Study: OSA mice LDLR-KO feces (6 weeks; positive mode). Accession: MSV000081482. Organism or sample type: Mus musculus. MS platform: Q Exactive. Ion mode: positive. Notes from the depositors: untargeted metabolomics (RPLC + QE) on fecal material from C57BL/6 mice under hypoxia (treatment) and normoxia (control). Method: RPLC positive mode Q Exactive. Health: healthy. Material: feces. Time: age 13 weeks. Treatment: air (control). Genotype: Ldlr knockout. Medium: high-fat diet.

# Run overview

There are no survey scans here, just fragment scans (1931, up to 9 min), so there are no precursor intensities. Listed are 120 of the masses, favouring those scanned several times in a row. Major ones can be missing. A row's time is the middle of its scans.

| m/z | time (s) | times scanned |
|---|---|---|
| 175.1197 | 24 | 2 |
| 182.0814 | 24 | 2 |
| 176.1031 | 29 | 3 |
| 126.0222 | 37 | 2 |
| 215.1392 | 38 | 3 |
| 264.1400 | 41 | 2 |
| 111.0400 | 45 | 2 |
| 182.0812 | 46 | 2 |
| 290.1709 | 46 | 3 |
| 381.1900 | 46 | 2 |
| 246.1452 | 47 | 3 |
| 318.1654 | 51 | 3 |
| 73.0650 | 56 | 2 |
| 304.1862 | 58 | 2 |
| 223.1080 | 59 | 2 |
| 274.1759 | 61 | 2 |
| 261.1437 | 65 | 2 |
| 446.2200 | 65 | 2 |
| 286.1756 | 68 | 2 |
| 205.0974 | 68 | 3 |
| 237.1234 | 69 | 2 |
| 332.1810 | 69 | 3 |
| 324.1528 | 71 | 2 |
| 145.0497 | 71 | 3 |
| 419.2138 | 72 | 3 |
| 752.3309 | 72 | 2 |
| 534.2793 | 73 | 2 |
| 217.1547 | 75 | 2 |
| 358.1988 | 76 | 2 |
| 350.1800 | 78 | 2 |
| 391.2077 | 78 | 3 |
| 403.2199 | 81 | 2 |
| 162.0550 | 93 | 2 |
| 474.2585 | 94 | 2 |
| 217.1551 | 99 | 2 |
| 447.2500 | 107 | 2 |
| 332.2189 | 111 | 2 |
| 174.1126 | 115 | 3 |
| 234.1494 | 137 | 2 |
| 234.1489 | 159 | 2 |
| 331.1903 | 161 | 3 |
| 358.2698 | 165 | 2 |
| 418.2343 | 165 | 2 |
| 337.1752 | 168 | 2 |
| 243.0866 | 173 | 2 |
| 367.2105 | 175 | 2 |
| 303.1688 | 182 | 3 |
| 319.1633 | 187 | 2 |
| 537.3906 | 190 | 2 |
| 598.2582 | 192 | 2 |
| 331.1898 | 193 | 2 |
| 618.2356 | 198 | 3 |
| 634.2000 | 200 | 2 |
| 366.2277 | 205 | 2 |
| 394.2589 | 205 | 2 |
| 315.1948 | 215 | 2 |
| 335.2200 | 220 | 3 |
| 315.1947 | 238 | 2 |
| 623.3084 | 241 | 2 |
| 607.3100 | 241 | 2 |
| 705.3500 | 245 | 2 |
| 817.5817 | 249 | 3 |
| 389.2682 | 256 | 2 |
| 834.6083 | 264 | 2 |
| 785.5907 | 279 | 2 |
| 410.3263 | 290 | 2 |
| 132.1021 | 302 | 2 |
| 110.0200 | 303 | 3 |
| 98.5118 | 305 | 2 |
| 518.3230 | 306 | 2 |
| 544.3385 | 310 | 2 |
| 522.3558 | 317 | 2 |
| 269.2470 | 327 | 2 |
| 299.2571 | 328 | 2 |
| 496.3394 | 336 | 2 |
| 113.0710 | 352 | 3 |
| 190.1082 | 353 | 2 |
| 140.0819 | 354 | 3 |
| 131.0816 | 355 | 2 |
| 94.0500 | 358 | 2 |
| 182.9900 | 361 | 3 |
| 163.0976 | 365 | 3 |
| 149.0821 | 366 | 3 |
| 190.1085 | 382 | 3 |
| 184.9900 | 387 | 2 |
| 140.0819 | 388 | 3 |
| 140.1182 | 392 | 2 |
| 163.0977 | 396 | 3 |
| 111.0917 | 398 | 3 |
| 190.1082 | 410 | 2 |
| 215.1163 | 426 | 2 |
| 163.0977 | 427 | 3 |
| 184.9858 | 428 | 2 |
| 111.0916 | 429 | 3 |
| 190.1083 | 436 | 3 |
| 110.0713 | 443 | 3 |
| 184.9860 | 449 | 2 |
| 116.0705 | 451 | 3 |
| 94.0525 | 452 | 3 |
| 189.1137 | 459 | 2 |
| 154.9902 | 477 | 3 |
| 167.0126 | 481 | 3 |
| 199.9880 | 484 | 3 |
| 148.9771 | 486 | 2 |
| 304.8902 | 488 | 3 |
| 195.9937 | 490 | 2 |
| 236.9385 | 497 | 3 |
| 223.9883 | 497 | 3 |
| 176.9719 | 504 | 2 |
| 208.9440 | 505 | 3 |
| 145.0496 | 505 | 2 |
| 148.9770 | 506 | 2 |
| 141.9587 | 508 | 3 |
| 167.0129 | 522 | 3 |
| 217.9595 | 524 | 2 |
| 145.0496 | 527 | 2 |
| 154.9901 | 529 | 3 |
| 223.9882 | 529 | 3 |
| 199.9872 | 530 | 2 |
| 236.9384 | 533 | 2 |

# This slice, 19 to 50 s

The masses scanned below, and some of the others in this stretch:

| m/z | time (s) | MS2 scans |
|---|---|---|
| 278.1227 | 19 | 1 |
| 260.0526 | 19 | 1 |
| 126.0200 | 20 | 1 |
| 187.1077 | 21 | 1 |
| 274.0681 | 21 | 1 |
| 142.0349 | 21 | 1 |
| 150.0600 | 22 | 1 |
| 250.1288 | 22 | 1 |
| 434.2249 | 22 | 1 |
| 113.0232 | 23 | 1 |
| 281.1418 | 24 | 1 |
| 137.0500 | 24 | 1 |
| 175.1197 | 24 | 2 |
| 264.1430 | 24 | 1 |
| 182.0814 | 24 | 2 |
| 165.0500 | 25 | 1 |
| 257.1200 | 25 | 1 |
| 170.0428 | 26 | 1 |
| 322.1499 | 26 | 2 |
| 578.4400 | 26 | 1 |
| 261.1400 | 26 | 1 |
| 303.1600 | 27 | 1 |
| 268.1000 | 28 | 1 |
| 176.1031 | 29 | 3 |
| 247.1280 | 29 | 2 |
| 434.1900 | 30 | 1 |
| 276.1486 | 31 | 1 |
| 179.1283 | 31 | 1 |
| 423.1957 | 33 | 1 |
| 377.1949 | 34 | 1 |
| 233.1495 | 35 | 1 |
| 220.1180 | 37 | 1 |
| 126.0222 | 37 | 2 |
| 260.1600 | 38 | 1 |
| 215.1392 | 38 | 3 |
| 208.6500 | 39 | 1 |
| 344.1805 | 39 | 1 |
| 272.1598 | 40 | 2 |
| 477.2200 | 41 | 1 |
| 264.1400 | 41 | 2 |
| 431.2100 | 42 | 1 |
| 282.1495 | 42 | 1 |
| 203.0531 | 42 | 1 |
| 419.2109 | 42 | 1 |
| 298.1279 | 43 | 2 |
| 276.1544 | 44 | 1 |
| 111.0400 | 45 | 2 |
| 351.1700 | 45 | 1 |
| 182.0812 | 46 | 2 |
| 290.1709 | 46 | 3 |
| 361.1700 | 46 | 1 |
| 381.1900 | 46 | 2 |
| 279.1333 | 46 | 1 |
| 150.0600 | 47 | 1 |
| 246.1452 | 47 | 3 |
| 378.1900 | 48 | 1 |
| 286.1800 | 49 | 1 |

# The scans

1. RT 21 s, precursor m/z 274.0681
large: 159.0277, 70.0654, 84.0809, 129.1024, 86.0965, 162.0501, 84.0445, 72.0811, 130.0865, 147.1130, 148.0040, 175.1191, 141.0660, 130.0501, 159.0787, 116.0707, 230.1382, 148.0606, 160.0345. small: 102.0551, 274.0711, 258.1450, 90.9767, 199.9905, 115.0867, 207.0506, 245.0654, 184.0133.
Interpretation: Fragments with one fitting formula: 130.0501 C5H8NO3+, 116.0707 C5H10NO2+, 115.0867 C5H11N2O+, 102.0551 C4H8NO2+, 86.0965 C5H12N+, 84.0809 C5H10N+, 84.0445 C4H6NO+, 72.0811 C4H10N+, 70.0654 C4H8N+. Often a marker: 86.0965 (leucine or isoleucine immonium), 84.0809 (lysine or pipecolate immonium), 84.0445 (glutamate or glutamine fragment); isomers are possible. No formula scored well. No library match.

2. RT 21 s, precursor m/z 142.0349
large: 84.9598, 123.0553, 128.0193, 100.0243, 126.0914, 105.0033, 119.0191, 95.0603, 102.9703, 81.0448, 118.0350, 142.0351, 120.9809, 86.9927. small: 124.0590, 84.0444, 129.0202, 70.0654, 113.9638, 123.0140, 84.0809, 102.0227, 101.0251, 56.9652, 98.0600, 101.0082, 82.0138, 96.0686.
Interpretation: Mass differences fit C2H2O to 100.0243. No formula scored well. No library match.

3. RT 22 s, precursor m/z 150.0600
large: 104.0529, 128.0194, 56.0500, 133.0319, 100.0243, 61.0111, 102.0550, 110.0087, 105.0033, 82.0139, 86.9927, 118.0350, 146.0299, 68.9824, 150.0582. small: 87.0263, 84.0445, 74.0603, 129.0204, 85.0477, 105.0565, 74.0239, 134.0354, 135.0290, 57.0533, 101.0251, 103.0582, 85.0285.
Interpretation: Mass differences fit CH4O to 118.0350, C2H7N to 105.0033. Fragments with one fitting formula: 102.0550 C4H8NO2+, 74.0603 C3H8NO+, 56.0500 C3H6N+. No formula scored well. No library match.

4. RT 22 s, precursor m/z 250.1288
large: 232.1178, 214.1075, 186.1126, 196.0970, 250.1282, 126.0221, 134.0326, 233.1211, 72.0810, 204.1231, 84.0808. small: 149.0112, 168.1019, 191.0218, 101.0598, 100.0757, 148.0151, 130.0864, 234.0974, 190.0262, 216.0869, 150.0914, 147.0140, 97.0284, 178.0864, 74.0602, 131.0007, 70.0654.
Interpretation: Likely formula C10H19NO6 ([M+H]+, ion C10H20NO6+).
Structure candidates for C10H19NO6 [M+H]+, most likely first:
CC(C)C(NCC1(O)OCC(O)C1O)C(=O)O (in silico) (0.12)
CC(C)C(NCC(=O)C(O)C(O)CO)C(=O)O (0.08)
other (0.80)
Assigned peaks:
250.1282: precursor
234.0974: C9H16NO6+
232.1178: C10H18NO5+
216.0869: C9H14NO5+
214.1075: C10H16NO4+
204.1231: C9H18NO4+
196.0970: C10H14NO3+
186.1126: C9H16NO3+
178.0864: C10H12NO2+
168.1019: C9H14NO2+
150.0914: C9H12NO+
130.0864: C6H12NO2+
101.0598: C5H9O2+
100.0757: C5H10NO+
97.0284: C5H5O2+
84.0808: C5H10N+
74.0602: C3H8NO+
72.0810: C4H10N+
70.0654: C4H8N+

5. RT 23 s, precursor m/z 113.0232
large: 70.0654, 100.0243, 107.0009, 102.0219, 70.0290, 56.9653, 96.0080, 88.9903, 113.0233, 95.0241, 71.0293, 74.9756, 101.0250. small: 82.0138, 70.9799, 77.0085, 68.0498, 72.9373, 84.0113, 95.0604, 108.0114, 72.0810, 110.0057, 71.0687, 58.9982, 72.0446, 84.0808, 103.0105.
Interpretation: No formula scored well. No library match.

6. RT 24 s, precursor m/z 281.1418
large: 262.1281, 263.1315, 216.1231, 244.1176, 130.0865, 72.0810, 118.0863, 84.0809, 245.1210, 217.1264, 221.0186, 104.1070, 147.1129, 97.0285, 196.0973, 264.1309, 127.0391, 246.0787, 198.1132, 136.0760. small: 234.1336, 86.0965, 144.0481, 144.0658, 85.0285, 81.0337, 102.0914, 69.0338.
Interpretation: Mass differences fit H2O to 263.1315, 2 H2O to 245.1210. Fragments with one fitting formula: 86.0965 C5H12N+, 84.0809 C5H10N+, 72.0810 C4H10N+. Often a marker: 84.0809 (lysine or pipecolate immonium); isomers are possible. No formula scored well. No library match.

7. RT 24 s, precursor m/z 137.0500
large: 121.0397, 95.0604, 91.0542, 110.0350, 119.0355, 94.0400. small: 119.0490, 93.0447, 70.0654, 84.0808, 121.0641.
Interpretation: No formula scored well. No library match.

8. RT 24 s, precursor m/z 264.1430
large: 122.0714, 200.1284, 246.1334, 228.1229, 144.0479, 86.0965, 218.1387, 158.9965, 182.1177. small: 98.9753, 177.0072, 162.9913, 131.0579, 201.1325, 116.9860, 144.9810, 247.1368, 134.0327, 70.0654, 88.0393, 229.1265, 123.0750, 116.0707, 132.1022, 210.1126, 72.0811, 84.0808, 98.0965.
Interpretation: Best ion formula, uncertain: C11H22NO6+.
Assigned peaks:
246.1334: C11H20NO5+
228.1229: C11H18NO4+
218.1387: C10H20NO4+
200.1284: C10H18NO3+
182.1177: C10H16NO2+
88.0393: C3H6NO2+
86.0965: C5H12N+
70.0654: C4H8N+

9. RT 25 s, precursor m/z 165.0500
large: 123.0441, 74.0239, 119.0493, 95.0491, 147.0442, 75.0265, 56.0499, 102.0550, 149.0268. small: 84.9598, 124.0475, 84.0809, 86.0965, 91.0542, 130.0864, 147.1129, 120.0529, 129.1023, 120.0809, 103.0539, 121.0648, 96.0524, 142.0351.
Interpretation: Fragments with one fitting formula: 102.0550 C4H8NO2+, 91.0542 C7H7+, 74.0239 C2H4NO2+. No formula scored well. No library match.

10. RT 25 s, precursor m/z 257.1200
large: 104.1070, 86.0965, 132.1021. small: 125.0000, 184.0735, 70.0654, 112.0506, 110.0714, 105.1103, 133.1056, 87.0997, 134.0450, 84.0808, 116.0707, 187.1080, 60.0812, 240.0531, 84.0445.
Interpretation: Fragments with one fitting formula: 104.1070 C5H14NO+. Often a marker: 104.1070 (choline); isomers are possible. No formula scored well. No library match.

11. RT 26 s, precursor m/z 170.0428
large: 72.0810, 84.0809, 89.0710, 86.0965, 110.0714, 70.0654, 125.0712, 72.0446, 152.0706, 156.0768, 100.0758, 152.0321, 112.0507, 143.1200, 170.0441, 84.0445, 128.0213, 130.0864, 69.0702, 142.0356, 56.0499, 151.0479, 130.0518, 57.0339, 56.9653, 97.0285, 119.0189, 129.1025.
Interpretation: Best ion formula, uncertain: C5H9NNaO4+. A better scan would help confirm this. Some main peaks are unassigned, so the spectrum may be mixed.

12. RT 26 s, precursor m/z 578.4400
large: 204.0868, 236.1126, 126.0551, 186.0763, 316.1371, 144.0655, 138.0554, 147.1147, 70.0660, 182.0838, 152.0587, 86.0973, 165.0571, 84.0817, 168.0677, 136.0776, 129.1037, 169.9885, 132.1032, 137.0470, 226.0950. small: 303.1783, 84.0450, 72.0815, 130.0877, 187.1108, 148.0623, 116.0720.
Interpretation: Fragments with one fitting formula: 144.0655 C6H10NO3+, 132.1032 C6H14NO2+, 86.0973 C5H12N+, 84.0817 C5H10N+, 84.0450 C4H6NO+, 72.0815 C4H10N+, 70.0660 C4H8N+. Often a marker: 86.0973 (leucine or isoleucine immonium), 84.0817 (lysine or pipecolate immonium), 70.0660 (proline immonium); isomers are possible. No formula scored well. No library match.

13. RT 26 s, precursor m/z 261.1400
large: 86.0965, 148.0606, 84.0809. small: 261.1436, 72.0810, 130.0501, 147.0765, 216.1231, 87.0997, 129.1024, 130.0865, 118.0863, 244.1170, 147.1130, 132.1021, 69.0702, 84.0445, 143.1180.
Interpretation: Fragments with one fitting formula: 86.0965 C5H12N+, 84.0809 C5H10N+, 72.0810 C4H10N+. Often a marker: 86.0965 (leucine or isoleucine immonium); isomers are possible. Candidate ion formulas, none certain: C15H21N2S+ 0.21. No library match.

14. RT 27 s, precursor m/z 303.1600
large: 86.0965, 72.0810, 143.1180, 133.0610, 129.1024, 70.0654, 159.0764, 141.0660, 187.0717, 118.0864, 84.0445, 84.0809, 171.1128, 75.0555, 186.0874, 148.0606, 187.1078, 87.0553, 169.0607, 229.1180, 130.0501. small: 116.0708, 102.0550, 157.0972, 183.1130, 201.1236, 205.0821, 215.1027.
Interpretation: Fragments with one fitting formula: 118.0864 C5H12NO2+, 116.0708 C5H10NO2+, 102.0550 C4H8NO2+, 87.0553 C3H7N2O+, 86.0965 C5H12N+, 84.0809 C5H10N+, 84.0445 C4H6NO+, 75.0555 C2H7N2O+, 72.0810 C4H10N+, 70.0654 C4H8N+. Often a marker: 86.0965 (leucine or isoleucine immonium), 84.0809 (lysine or pipecolate immonium), 84.0445 (glutamate or glutamine fragment); isomers are possible. No formula scored well. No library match.

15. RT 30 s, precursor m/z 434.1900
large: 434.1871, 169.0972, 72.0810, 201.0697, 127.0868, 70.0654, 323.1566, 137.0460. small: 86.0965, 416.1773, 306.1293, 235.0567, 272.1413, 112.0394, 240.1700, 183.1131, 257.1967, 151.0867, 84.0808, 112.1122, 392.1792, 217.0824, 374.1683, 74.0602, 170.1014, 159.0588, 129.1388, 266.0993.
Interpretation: Likely formula C17H31N5O4S2 ([M+H]+, ion C17H32N5O4S2+). A better scan would help confirm this.
Assigned peaks:
434.1871: precursor
416.1773: C17H30N5O3S2+
392.1792: C15H30N5O3S2+
374.1683: C15H28N5O2S2+
323.1566: C12H27N4O2S2+
266.0993: C9H20N3O2S2+
257.1967: C12H25N4O2+
240.1700: C12H22N3O2+
217.0824: C9H17N2S2+
183.1131: C9H15N2O2+
169.0972: C8H13N2O2+
159.0588: C6H11N2OS+
151.0867: C8H11N2O+
129.1388: C7H17N2+
127.0868: C6H11N2O+
112.1122: C7H14N+
112.0394: C5H6NO2+
86.0965: C5H12N+
84.0808: C5H10N+
74.0602: C3H8NO+
72.0810: C4H10N+
70.0654: C4H8N+

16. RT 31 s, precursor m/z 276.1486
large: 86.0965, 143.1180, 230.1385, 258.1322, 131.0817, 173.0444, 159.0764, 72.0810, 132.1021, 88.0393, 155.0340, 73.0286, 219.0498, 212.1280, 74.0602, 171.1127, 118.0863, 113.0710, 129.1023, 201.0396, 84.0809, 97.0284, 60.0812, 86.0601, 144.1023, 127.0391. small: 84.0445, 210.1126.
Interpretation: Fragments with one fitting formula: 118.0863 C5H12NO2+, 113.0710 C5H9N2O+, 88.0393 C3H6NO2+, 86.0965 C5H12N+, 86.0601 C4H8NO+, 84.0809 C5H10N+, 84.0445 C4H6NO+, 74.0602 C3H8NO+, 73.0286 C3H5O2+, 72.0810 C4H10N+, 60.0812 C3H10N+. Often a marker: 86.0965 (leucine or isoleucine immonium); isomers are possible. No formula scored well. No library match.

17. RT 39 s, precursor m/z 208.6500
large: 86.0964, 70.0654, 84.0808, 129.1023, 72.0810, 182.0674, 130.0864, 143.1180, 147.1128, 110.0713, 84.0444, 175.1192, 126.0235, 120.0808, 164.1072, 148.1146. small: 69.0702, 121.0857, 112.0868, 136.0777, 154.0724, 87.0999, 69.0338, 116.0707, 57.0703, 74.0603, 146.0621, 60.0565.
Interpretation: No formula scored well. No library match.

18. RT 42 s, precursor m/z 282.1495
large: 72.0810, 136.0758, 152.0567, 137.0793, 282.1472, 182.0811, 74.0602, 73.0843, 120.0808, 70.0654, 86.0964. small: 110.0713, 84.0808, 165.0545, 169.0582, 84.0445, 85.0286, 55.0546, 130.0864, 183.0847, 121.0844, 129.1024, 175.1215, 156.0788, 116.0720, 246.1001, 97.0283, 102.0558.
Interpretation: Fragments with one fitting formula: 120.0808 C8H10N+, 86.0964 C5H12N+, 85.0286 C4H5O2+, 84.0808 C5H10N+, 84.0445 C4H6NO+, 74.0602 C3H8NO+, 72.0810 C4H10N+, 70.0654 C4H8N+, 55.0546 C4H7+. No formula scored well. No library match.

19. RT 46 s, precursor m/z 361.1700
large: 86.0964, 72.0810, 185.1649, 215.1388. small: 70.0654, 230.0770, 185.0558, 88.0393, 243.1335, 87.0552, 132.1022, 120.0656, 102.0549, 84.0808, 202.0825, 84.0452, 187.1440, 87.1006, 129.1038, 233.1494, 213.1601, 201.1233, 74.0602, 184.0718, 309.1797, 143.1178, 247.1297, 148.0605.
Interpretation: Tentatively Asn-Asp-Ile, CCC(C)C(NC(=O)C(CC(=O)O)NC(=O)C(N)CC(N)=O)C(=O)O or a related isomer (C14H24N4O7, [M+H]+).
Structure candidates for C14H24N4O7 [M+H]+, most likely first:
Asn-Asp-Ile, CCC(C)C(NC(=O)C(CC(=O)O)NC(=O)C(N)CC(N)=O)C(=O)O (0.31)
Asn-Asp-Leu, CC(C)CC(NC(=O)C(CC(=O)O)NC(=O)C(N)CC(N)=O)C(=O)O (0.06)
other (0.63)
Assigned peaks:
243.1335: C11H19N2O4+
233.1494: C10H21N2O4+
230.0770: C8H12N3O5+
215.1388: C10H19N2O3+
213.1601: C11H21N2O2+
202.0825: C7H12N3O4+
201.1233: C9H17N2O3+
187.1440: C9H19N2O2+
185.1649: C10H21N2O+
185.0558: C7H9N2O4+
132.1022: C6H14NO2+
120.0656: C4H10NO3+
102.0549: C4H8NO2+
88.0393: C3H6NO2+
87.0552: C3H7N2O+
86.0964: C5H12N+
84.0808: C5H10N+
84.0452: C4H6NO+
72.0810: C4H10N+
70.0654: C4H8N+

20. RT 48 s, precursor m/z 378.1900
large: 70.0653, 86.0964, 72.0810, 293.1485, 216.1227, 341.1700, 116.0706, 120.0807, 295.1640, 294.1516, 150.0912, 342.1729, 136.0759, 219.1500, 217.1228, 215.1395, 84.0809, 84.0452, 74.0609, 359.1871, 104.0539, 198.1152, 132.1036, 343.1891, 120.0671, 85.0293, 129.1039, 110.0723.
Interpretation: Fragments with one fitting formula: 120.0807 C8H10N+, 116.0706 C5H10NO2+, 86.0964 C5H12N+, 85.0293 C4H5O2+, 84.0809 C5H10N+, 84.0452 C4H6NO+, 74.0609 C3H8NO+, 72.0810 C4H10N+, 70.0653 C4H8N+. Often a marker: 120.0807 (phenylalanine immonium), 86.0964 (leucine or isoleucine immonium), 84.0809 (lysine or pipecolate immonium); isomers are possible. No formula scored well. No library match.

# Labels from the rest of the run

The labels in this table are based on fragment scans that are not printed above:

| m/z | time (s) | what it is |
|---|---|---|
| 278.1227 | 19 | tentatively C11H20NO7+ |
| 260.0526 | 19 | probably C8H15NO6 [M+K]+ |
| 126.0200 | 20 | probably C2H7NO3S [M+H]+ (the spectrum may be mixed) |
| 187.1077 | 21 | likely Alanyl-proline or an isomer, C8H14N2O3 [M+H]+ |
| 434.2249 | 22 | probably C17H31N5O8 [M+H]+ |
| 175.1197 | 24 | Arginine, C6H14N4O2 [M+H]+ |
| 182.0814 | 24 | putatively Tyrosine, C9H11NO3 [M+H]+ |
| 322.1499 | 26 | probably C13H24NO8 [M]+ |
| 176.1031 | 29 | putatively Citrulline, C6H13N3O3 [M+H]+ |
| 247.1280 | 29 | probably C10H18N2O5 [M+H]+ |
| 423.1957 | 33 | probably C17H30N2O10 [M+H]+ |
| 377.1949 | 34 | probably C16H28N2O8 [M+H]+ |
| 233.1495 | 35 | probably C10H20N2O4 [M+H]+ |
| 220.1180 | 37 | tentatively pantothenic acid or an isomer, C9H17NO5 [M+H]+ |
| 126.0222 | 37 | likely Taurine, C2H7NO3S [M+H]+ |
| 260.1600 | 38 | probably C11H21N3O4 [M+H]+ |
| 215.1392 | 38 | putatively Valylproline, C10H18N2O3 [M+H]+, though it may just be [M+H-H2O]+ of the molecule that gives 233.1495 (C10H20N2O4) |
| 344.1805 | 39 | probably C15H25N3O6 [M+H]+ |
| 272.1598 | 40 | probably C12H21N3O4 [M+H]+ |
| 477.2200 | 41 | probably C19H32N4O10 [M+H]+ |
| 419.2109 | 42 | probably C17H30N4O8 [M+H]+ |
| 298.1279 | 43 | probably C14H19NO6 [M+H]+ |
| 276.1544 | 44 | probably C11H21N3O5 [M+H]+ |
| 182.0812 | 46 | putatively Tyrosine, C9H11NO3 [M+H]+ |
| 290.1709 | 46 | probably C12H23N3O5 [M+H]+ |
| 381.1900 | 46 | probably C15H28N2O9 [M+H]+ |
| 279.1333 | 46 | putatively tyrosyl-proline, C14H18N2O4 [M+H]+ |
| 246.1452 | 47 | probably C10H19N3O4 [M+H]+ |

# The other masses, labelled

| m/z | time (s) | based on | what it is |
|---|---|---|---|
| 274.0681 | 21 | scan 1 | unassigned |
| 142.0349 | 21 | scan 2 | unassigned |
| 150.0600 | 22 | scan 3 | unassigned |
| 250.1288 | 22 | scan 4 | probably C10H19NO6 [M+H]+ |
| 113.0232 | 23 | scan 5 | unassigned |
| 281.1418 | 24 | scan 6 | unassigned |
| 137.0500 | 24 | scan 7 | unassigned |
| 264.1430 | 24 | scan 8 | tentatively C11H22NO6+ |
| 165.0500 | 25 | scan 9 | unassigned |
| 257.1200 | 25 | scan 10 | unassigned |
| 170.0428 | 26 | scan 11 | tentatively C5H9NNaO4+ (the spectrum may be mixed) |
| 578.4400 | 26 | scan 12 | unassigned |
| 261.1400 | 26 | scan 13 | unassigned |
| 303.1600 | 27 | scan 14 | unassigned |
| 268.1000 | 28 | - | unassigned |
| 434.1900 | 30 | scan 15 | probably C17H31N5O4S2 [M+H]+ |
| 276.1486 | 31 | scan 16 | unassigned |
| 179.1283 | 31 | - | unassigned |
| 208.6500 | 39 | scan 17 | unassigned |
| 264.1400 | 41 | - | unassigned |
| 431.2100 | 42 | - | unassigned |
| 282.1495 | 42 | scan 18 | unassigned |
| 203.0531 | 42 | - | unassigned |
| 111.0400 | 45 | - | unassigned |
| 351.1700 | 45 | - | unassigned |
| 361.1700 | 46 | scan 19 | tentatively Asn-Asp-Ile or an isomer, C14H24N4O7 [M+H]+ |
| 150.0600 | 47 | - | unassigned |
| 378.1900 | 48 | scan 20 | unassigned |
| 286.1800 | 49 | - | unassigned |